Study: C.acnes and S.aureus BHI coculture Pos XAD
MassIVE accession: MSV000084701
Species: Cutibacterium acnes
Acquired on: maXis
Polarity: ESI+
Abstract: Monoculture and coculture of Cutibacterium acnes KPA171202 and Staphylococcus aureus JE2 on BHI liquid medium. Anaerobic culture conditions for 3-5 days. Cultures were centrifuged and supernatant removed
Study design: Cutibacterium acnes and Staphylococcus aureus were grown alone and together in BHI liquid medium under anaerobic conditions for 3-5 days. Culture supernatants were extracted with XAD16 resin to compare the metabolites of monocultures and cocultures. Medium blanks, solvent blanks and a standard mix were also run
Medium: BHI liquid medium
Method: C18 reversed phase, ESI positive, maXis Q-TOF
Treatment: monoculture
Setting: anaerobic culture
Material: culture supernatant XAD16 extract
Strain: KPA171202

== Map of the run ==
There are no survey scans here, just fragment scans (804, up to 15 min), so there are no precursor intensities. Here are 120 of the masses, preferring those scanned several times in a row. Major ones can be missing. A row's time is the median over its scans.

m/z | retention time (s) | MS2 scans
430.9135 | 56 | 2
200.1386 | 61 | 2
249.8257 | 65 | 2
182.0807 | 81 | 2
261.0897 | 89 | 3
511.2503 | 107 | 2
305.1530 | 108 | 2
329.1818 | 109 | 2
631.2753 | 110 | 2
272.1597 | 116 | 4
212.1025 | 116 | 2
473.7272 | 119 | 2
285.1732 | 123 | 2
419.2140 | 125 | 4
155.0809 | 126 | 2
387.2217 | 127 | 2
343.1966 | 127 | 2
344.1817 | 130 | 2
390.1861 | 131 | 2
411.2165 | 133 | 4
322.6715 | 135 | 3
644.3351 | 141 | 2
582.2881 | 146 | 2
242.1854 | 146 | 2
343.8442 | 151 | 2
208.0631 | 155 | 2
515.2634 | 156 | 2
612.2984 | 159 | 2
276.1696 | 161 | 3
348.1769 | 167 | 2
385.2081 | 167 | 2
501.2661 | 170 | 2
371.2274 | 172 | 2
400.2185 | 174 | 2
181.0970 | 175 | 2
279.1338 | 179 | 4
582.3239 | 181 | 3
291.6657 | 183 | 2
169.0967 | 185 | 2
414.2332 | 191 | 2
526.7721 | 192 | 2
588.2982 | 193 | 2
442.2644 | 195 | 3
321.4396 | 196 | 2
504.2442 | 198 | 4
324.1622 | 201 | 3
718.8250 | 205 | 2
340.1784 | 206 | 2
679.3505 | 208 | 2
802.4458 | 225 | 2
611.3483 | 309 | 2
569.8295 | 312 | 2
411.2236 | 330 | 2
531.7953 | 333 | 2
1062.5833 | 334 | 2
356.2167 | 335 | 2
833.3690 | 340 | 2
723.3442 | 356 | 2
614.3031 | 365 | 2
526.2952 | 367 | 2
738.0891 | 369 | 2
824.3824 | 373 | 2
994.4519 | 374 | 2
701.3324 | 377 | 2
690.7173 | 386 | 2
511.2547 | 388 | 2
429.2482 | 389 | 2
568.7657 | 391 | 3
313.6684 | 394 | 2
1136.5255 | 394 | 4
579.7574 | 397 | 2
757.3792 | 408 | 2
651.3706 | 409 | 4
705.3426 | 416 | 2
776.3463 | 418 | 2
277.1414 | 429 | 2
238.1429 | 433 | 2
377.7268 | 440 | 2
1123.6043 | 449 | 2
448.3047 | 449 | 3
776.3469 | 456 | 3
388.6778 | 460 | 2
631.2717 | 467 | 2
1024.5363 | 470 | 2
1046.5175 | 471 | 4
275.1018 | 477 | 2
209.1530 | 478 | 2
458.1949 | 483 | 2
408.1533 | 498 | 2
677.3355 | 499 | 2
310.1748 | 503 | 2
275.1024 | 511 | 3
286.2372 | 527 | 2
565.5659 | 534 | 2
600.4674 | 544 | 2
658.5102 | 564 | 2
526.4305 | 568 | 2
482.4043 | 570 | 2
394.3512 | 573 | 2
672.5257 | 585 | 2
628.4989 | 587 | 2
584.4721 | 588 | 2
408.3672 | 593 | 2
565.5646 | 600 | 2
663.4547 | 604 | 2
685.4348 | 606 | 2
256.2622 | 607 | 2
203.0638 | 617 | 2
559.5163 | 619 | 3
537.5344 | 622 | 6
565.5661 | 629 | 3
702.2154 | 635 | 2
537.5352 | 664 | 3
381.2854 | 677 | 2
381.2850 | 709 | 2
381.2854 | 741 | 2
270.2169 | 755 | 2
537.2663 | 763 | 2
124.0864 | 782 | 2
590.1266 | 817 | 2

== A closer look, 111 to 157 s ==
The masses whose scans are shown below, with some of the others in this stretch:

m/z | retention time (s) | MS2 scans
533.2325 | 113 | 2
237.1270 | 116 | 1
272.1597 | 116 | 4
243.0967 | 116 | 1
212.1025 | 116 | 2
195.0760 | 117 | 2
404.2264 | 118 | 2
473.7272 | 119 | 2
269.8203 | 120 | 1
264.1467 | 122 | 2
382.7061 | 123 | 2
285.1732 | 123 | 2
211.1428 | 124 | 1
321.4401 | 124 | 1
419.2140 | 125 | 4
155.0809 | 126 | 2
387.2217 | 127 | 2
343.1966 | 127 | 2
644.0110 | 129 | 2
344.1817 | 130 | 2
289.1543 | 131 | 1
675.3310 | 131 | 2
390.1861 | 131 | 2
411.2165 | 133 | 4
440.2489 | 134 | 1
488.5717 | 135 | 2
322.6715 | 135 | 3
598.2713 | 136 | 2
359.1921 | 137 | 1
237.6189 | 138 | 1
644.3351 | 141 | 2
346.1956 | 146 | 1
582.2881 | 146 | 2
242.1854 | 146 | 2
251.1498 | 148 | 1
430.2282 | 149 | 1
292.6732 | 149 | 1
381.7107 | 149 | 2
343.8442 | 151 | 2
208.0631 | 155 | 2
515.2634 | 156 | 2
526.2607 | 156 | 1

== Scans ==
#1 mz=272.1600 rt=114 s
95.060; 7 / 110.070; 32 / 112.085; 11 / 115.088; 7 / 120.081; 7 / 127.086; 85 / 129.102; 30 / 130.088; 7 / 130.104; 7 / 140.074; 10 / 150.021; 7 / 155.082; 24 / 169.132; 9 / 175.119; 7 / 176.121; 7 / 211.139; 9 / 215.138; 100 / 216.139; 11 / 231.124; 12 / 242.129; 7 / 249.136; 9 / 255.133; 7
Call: C12H22N3O4+; most likely C12H21N3O4 as [M+H]+. No structure assigned. A better scan would help confirm this.
Peaks:
  95.060 C5H7N2+
  120.081 C8H10N+
  127.086 C6H11N2O+
  129.102 C6H13N2O+
  155.082 C7H11N2O2+
  215.138 C10H19N2O3+ loss of C2H3NO
  255.133 C12H19N2O4+ loss of NH3

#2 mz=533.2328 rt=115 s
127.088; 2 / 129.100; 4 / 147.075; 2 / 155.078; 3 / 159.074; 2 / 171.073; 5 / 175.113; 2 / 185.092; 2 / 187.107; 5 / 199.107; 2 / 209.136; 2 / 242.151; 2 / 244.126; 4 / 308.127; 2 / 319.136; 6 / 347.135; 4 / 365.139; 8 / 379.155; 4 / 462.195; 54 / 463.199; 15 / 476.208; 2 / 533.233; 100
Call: [M+Na]+ of C22H34N6O8; probably CC(NC(=O)C1CCCN1C(=O)CNC(=O)C1CC(O)CN1C(=O)C1CCCN1C(=O)CN)C(=O)O or a near isomer.
Peaks:
  159.074 C4H12N2NaO3+
  187.107 C8H15N2O3+
  476.208 C20H31N5NaO7+ loss of C2H3NO
  533.233 C22H34N6NaO8+ precursor

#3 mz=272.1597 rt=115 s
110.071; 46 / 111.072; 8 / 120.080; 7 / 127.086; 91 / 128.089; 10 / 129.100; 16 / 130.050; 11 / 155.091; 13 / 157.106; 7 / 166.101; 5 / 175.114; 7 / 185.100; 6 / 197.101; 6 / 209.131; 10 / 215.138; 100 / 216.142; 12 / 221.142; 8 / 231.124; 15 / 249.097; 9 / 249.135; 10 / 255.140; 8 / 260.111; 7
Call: C12H22N3O4+; most likely C12H21N3O4 as [M+H]+. No structure assigned.
Peaks:
  110.071 C5H8N3+
  120.080 C8H10N+
  127.086 C6H11N2O+
  130.050 C5H8NO3+
  215.138 C10H19N2O3+ loss of C2H3NO
Structure candidates for C12H21N3O4 [M+H]+, most likely first:
  Gly-Pro-Val, CC(C)C(NC(=O)C1CCCN1C(=O)CN)C(=O)O: 0.10
  none of these: 0.90

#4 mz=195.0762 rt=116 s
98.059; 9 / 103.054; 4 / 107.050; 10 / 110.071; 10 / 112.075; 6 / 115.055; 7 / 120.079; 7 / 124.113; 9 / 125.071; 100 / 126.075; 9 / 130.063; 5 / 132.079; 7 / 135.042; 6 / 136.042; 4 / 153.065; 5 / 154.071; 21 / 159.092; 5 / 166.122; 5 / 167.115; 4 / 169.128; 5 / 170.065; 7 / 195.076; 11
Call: Ion formula probably C9H11N2O3+.
Peaks:
  98.059 C5H8NO+ loss of C4H3NO2
  103.054 C8H7+ loss of CH4N2O3
  107.050 C7H7O+ loss of C2H4N2O2
  112.075 C6H10NO+ loss of C3HNO2
  125.071 C6H9N2O+ loss of C3H2O2
  153.065 C7H9N2O2+ loss of C2H2O
  195.076 C9H11N2O3+ precursor

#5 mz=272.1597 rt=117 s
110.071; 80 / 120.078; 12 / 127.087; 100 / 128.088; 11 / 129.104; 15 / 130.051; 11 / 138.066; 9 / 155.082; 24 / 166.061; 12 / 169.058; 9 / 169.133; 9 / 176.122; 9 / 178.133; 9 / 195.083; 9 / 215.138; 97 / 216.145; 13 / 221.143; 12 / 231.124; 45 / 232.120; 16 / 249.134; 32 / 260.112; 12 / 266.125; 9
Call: C12H22N3O4+; most likely C12H21N3O4 as [M+H]+. No structure assigned.
Peaks:
  110.071 C5H8N3+
  127.087 C6H11N2O+
  130.051 C5H8NO3+
  138.066 C6H8N3O+
  155.082 C7H11N2O2+
  169.133 C9H17N2O+
  178.133 C10H16N3+ loss of C2H6O4
  215.138 C10H19N2O3+ loss of C2H3NO
Structure candidates for C12H21N3O4 [M+H]+, most likely first:
  Gly-Pro-Val, CC(C)C(NC(=O)C1CCCN1C(=O)CN)C(=O)O: 0.29
  none of these: 0.71

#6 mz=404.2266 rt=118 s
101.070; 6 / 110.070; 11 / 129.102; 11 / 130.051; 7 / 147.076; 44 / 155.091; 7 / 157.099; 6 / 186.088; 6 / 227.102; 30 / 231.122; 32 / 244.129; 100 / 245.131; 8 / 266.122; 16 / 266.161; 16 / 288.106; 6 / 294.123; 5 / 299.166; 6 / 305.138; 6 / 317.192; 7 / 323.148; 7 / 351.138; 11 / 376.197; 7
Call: Small ions: 147.076 C5H11N2O3+, 110.070 C5H8N3+. Formula: undetermined. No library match.

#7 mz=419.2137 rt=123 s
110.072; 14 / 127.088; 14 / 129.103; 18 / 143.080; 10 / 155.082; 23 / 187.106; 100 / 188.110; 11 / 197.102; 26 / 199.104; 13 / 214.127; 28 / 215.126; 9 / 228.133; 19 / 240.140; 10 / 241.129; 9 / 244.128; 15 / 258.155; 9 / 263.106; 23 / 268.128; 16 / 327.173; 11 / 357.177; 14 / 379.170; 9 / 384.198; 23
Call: Small ions: 129.103 C6H13N2O+. Formula: undetermined. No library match.

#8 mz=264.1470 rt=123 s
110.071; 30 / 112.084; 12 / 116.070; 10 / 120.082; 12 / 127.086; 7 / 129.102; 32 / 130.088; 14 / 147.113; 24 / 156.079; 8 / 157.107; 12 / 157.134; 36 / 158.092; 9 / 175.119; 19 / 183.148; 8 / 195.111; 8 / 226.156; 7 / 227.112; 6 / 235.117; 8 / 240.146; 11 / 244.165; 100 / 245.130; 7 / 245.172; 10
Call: Small ions: 158.092 C6H12N3O2+, 129.102 C6H13N2O+, 120.082 C8H10N+, 116.070 C5H10NO2+, 110.071 C5H8N3+. Possible markers: 110.071 (histidine immonium). Formula: undetermined. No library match.

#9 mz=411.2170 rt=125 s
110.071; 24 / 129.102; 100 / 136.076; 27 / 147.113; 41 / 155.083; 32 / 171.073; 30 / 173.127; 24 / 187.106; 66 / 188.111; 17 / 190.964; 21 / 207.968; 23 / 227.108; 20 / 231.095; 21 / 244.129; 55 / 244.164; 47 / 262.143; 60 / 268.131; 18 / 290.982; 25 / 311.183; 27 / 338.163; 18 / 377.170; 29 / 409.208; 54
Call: Small ions: 147.113 C6H15N2O2+. Formula: undetermined. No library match.

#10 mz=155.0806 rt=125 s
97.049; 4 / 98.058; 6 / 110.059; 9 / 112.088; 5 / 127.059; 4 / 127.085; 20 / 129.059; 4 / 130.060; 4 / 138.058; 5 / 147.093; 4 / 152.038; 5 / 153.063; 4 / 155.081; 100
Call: C7H11N2O2+; most likely C7H10N2O2 as [M+H]+. No structure assigned.

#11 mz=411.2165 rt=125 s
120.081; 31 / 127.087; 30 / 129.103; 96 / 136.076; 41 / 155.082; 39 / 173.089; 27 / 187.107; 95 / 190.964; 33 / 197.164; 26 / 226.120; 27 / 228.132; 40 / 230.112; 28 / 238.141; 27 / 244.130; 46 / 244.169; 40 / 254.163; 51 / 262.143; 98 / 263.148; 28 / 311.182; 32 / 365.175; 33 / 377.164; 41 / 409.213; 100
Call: Losses from the precursor: C2H6O to 365.175. Small ions: 129.103 C6H13N2O+, 127.087 C6H11N2O+, 120.081 C8H10N+. Possible markers: 120.081 (phenylalanine immonium). Formula: undetermined. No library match.

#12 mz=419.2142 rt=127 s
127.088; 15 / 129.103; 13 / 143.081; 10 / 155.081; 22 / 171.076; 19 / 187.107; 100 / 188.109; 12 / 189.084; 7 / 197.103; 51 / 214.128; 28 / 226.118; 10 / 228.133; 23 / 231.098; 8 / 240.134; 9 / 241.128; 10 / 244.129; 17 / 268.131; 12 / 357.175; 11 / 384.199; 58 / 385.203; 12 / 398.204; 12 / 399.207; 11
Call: Small ions: 171.076 C7H11N2O3+, 143.081 C6H11N2O2+, 129.103 C6H13N2O+. Formula: undetermined. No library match.

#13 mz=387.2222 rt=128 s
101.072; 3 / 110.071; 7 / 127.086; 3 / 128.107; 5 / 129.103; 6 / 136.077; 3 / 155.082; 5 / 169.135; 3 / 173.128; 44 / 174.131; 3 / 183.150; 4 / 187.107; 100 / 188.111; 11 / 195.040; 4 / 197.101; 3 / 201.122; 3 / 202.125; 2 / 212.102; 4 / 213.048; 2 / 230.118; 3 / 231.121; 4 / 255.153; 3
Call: Ion formula probably C17H31N4O6+.
Peaks:
  110.071 C5H8N3+
  128.107 C7H14NO+
  155.082 C7H11N2O2+
  173.128 C8H17N2O2+
  183.150 C10H19N2O+
  187.107 C8H15N2O3+

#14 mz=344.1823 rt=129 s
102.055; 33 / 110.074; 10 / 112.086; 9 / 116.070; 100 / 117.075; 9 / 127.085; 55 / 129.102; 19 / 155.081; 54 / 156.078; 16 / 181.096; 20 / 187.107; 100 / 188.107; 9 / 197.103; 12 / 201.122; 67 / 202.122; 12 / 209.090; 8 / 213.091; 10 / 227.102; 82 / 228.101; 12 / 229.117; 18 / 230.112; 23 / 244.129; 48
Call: Ion formula probably C15H26N3O6+.
Peaks:
  102.055 C4H8NO2+
  116.070 C5H10NO2+
  129.102 C6H13N2O+
  155.081 C7H11N2O2+
  187.107 C8H15N2O3+
  188.107 C12H14NO+
  197.103 C7H17O6+
  201.122 C9H17N2O3+
  202.122 C13H16NO+
  213.091 C14H13O2+
  227.102 C10H15N2O4+
  228.101 C14H14NO2+
  229.117 C10H17N2O4+
  230.112 C9H16N3O4+
  244.129 C10H18N3O4+

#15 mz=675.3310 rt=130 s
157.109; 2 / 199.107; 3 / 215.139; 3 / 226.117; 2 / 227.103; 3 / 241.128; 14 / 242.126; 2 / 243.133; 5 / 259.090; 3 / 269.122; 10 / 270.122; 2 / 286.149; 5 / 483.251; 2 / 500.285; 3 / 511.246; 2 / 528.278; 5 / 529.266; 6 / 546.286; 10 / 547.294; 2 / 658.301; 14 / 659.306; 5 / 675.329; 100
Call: C27H47N8O12+; most likely C27H46N8O12 as [M+H]+. No structure assigned.
Peaks:
  199.107 C9H15N2O3+
  215.139 C10H19N2O3+
  242.126 C9H16N5O3+
  269.122 C10H21O8+
  483.251 C16H35N8O9+
  511.246 C17H35N8O10+
  546.286 C22H40N7O9+
  658.301 C27H44N7O12+ loss of NH3
  675.329 C27H47N8O12+ precursor
Structure candidates for C27H46N8O12 [M+H]+, most likely first:
  CC(C)CC(NC(=O)C(CCC(=O)O)NC(=O)C(N)CCCN=C(N)N)C(=O)NC(CCC(=O)O)C(=O)NC(CCC(=O)O)C(=O)O: 0.16
  CCC(C)C(NC(=O)C(CCC(=O)O)NC(=O)C(N)CCCNC(=N)N)C(=O)NC(CCC(=O)O)C(=O)NC(CCC(=O)O)C(=O)O (in silico): 0.05
  none of these: 0.79

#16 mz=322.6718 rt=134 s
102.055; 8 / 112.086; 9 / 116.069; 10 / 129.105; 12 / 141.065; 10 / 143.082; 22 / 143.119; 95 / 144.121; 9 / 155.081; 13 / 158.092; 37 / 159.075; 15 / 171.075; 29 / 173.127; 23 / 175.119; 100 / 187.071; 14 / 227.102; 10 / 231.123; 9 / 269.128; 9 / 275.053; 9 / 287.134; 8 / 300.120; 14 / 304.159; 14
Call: Small ions: 112.086 C5H10N3+, 102.055 C4H8NO2+. Formula: undetermined. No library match.

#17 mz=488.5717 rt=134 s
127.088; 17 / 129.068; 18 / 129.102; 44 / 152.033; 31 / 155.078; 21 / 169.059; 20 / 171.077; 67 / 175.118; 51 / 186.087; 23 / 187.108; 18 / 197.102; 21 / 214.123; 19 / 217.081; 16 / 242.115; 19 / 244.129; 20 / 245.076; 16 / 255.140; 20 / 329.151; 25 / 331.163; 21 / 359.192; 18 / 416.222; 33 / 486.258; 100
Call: Formula: undetermined. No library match.

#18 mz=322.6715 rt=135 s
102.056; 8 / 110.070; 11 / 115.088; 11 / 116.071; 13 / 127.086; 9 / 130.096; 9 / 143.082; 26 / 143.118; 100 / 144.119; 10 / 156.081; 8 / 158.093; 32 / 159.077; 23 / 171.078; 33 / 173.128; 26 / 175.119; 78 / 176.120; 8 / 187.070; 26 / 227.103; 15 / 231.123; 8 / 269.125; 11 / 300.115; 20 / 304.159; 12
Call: Small ions: 116.071 C5H10NO2+, 102.056 C4H8NO2+. Formula: undetermined. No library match.

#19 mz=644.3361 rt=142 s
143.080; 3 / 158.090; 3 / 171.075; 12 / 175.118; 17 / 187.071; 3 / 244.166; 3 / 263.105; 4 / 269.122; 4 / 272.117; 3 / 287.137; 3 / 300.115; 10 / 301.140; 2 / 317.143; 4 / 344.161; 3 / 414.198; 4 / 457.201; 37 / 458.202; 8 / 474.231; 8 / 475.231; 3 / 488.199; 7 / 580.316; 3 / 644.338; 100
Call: C26H46N9O10+; most likely C26H45N9O10 as [M+H]+. No structure assigned.
Peaks:
  175.118 C6H15N4O2+
  187.071 C7H11N2O4+
  244.166 C11H22N3O3+
  272.117 C18H14N3+
  287.137 C12H15N8O+
  414.198 C17H28N5O7+
  488.199 C19H30N5O10+
  644.338 C26H46N9O10+ precursor

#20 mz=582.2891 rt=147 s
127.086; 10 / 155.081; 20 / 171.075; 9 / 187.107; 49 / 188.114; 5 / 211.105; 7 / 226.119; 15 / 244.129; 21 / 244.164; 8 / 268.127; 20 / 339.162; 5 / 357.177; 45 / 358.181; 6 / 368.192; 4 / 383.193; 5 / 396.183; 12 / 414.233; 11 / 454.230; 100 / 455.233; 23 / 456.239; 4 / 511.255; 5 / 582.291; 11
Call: C25H40N7O9+; most likely C25H39N7O9 as [M+H]+. No structure assigned.
Peaks:
  127.086 C6H11N2O+
  155.081 C7H11N2O2+
  187.107 C8H15N2O3+
  188.114 C6H14N5O2+
  226.119 C10H16N3O3+
  339.162 C10H23N6O7+
  357.177 C15H25N4O6+
  383.193 C17H27N4O6+
  454.230 C20H32N5O7+
  582.291 C25H40N7O9+ precursor
Structure candidates for C25H39N7O9 [M+H]+, most likely first:
  CC(N)C(=O)NCC(=O)N1CCCC1C(=O)N1CC(O)CC1C(=O)NCC(=O)N1CCCC1C(=O)NC(C)C(=O)O (in silico): 0.16
  none of these: 0.84

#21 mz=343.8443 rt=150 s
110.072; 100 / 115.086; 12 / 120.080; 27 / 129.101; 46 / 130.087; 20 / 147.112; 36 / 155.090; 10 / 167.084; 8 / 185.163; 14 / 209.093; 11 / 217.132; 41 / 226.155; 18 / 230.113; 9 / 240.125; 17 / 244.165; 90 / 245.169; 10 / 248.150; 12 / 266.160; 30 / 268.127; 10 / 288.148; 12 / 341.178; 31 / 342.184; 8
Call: Small ions: 130.087 C6H12NO2+, 120.080 C8H10N+, 115.086 C5H11N2O+. Possible markers: 120.080 (phenylalanine immonium). Formula: undetermined. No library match.

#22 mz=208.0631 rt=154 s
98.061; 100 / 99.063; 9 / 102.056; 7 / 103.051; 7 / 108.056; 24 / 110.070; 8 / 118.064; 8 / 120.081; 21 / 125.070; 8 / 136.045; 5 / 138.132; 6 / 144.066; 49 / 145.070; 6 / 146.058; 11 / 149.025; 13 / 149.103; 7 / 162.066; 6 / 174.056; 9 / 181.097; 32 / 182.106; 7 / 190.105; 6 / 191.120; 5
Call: C7H14NO4S+; most likely C7H13NO4S as [M+H]+. No structure assigned. A better scan would help confirm this.
Peaks:
  98.061 C5H8NO+
  144.066 C6H10NO3+ loss of CH4OS
Structure candidates for C7H13NO4S [M+H]+, most likely first:
  N-Acetylmethionine sulfoxide, CC(=O)NC(CCS(C)=O)C(=O)O: 0.28
  none of these: 0.72

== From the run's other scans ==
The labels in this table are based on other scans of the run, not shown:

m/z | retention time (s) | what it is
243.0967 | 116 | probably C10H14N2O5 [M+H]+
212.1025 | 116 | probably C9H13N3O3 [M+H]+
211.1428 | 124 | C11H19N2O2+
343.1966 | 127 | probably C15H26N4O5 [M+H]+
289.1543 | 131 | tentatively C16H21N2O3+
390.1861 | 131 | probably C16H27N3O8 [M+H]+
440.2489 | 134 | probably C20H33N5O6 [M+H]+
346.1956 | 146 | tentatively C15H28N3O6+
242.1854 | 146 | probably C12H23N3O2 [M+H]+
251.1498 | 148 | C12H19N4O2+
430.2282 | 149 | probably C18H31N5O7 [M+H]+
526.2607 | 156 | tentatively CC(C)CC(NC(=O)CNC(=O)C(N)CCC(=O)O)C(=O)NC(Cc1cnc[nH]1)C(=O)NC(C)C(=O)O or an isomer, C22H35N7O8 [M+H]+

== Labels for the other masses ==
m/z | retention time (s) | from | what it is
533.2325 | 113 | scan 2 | likely CC(NC(=O)C1CCCN1C(=O)CNC(=O)C1CC(O)CN1C(=O)C1CCCN1C(=O)CN)C(=O)O or an isomer, C22H34N6O8 [M+Na]+
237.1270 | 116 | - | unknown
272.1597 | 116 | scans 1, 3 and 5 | probably C12H21N3O4 [M+H]+
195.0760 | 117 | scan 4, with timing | probably [M+H-NH3]+ of the molecule that gives 212.1025 (C9H13N3O3)
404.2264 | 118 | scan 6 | unknown
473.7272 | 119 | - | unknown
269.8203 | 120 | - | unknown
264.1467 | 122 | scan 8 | unknown
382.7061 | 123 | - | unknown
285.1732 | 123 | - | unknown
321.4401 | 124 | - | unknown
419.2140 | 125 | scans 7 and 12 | unknown
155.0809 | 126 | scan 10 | probably C7H10N2O2 [M+H]+
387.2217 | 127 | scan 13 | tentatively C17H31N4O6+
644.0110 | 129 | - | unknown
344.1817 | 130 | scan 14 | tentatively C15H26N3O6+
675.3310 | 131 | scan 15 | probably C27H46N8O12 [M+H]+
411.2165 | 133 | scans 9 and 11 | unknown
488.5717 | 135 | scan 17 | unknown
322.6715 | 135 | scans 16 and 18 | unknown
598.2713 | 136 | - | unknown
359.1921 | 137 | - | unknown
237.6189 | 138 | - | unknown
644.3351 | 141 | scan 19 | probably C26H45N9O10 [M+H]+
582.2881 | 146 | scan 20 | probably C25H39N7O9 [M+H]+
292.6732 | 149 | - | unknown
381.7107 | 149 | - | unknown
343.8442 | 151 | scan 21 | unknown
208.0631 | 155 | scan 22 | probably C7H13NO4S [M+H]+
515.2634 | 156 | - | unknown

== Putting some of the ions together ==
- At 116 s, 2 masses probably come from one molecule, C9H13N3O3: 212.1025 [M+H]+ and 195.0760 [M+H-NH3]+.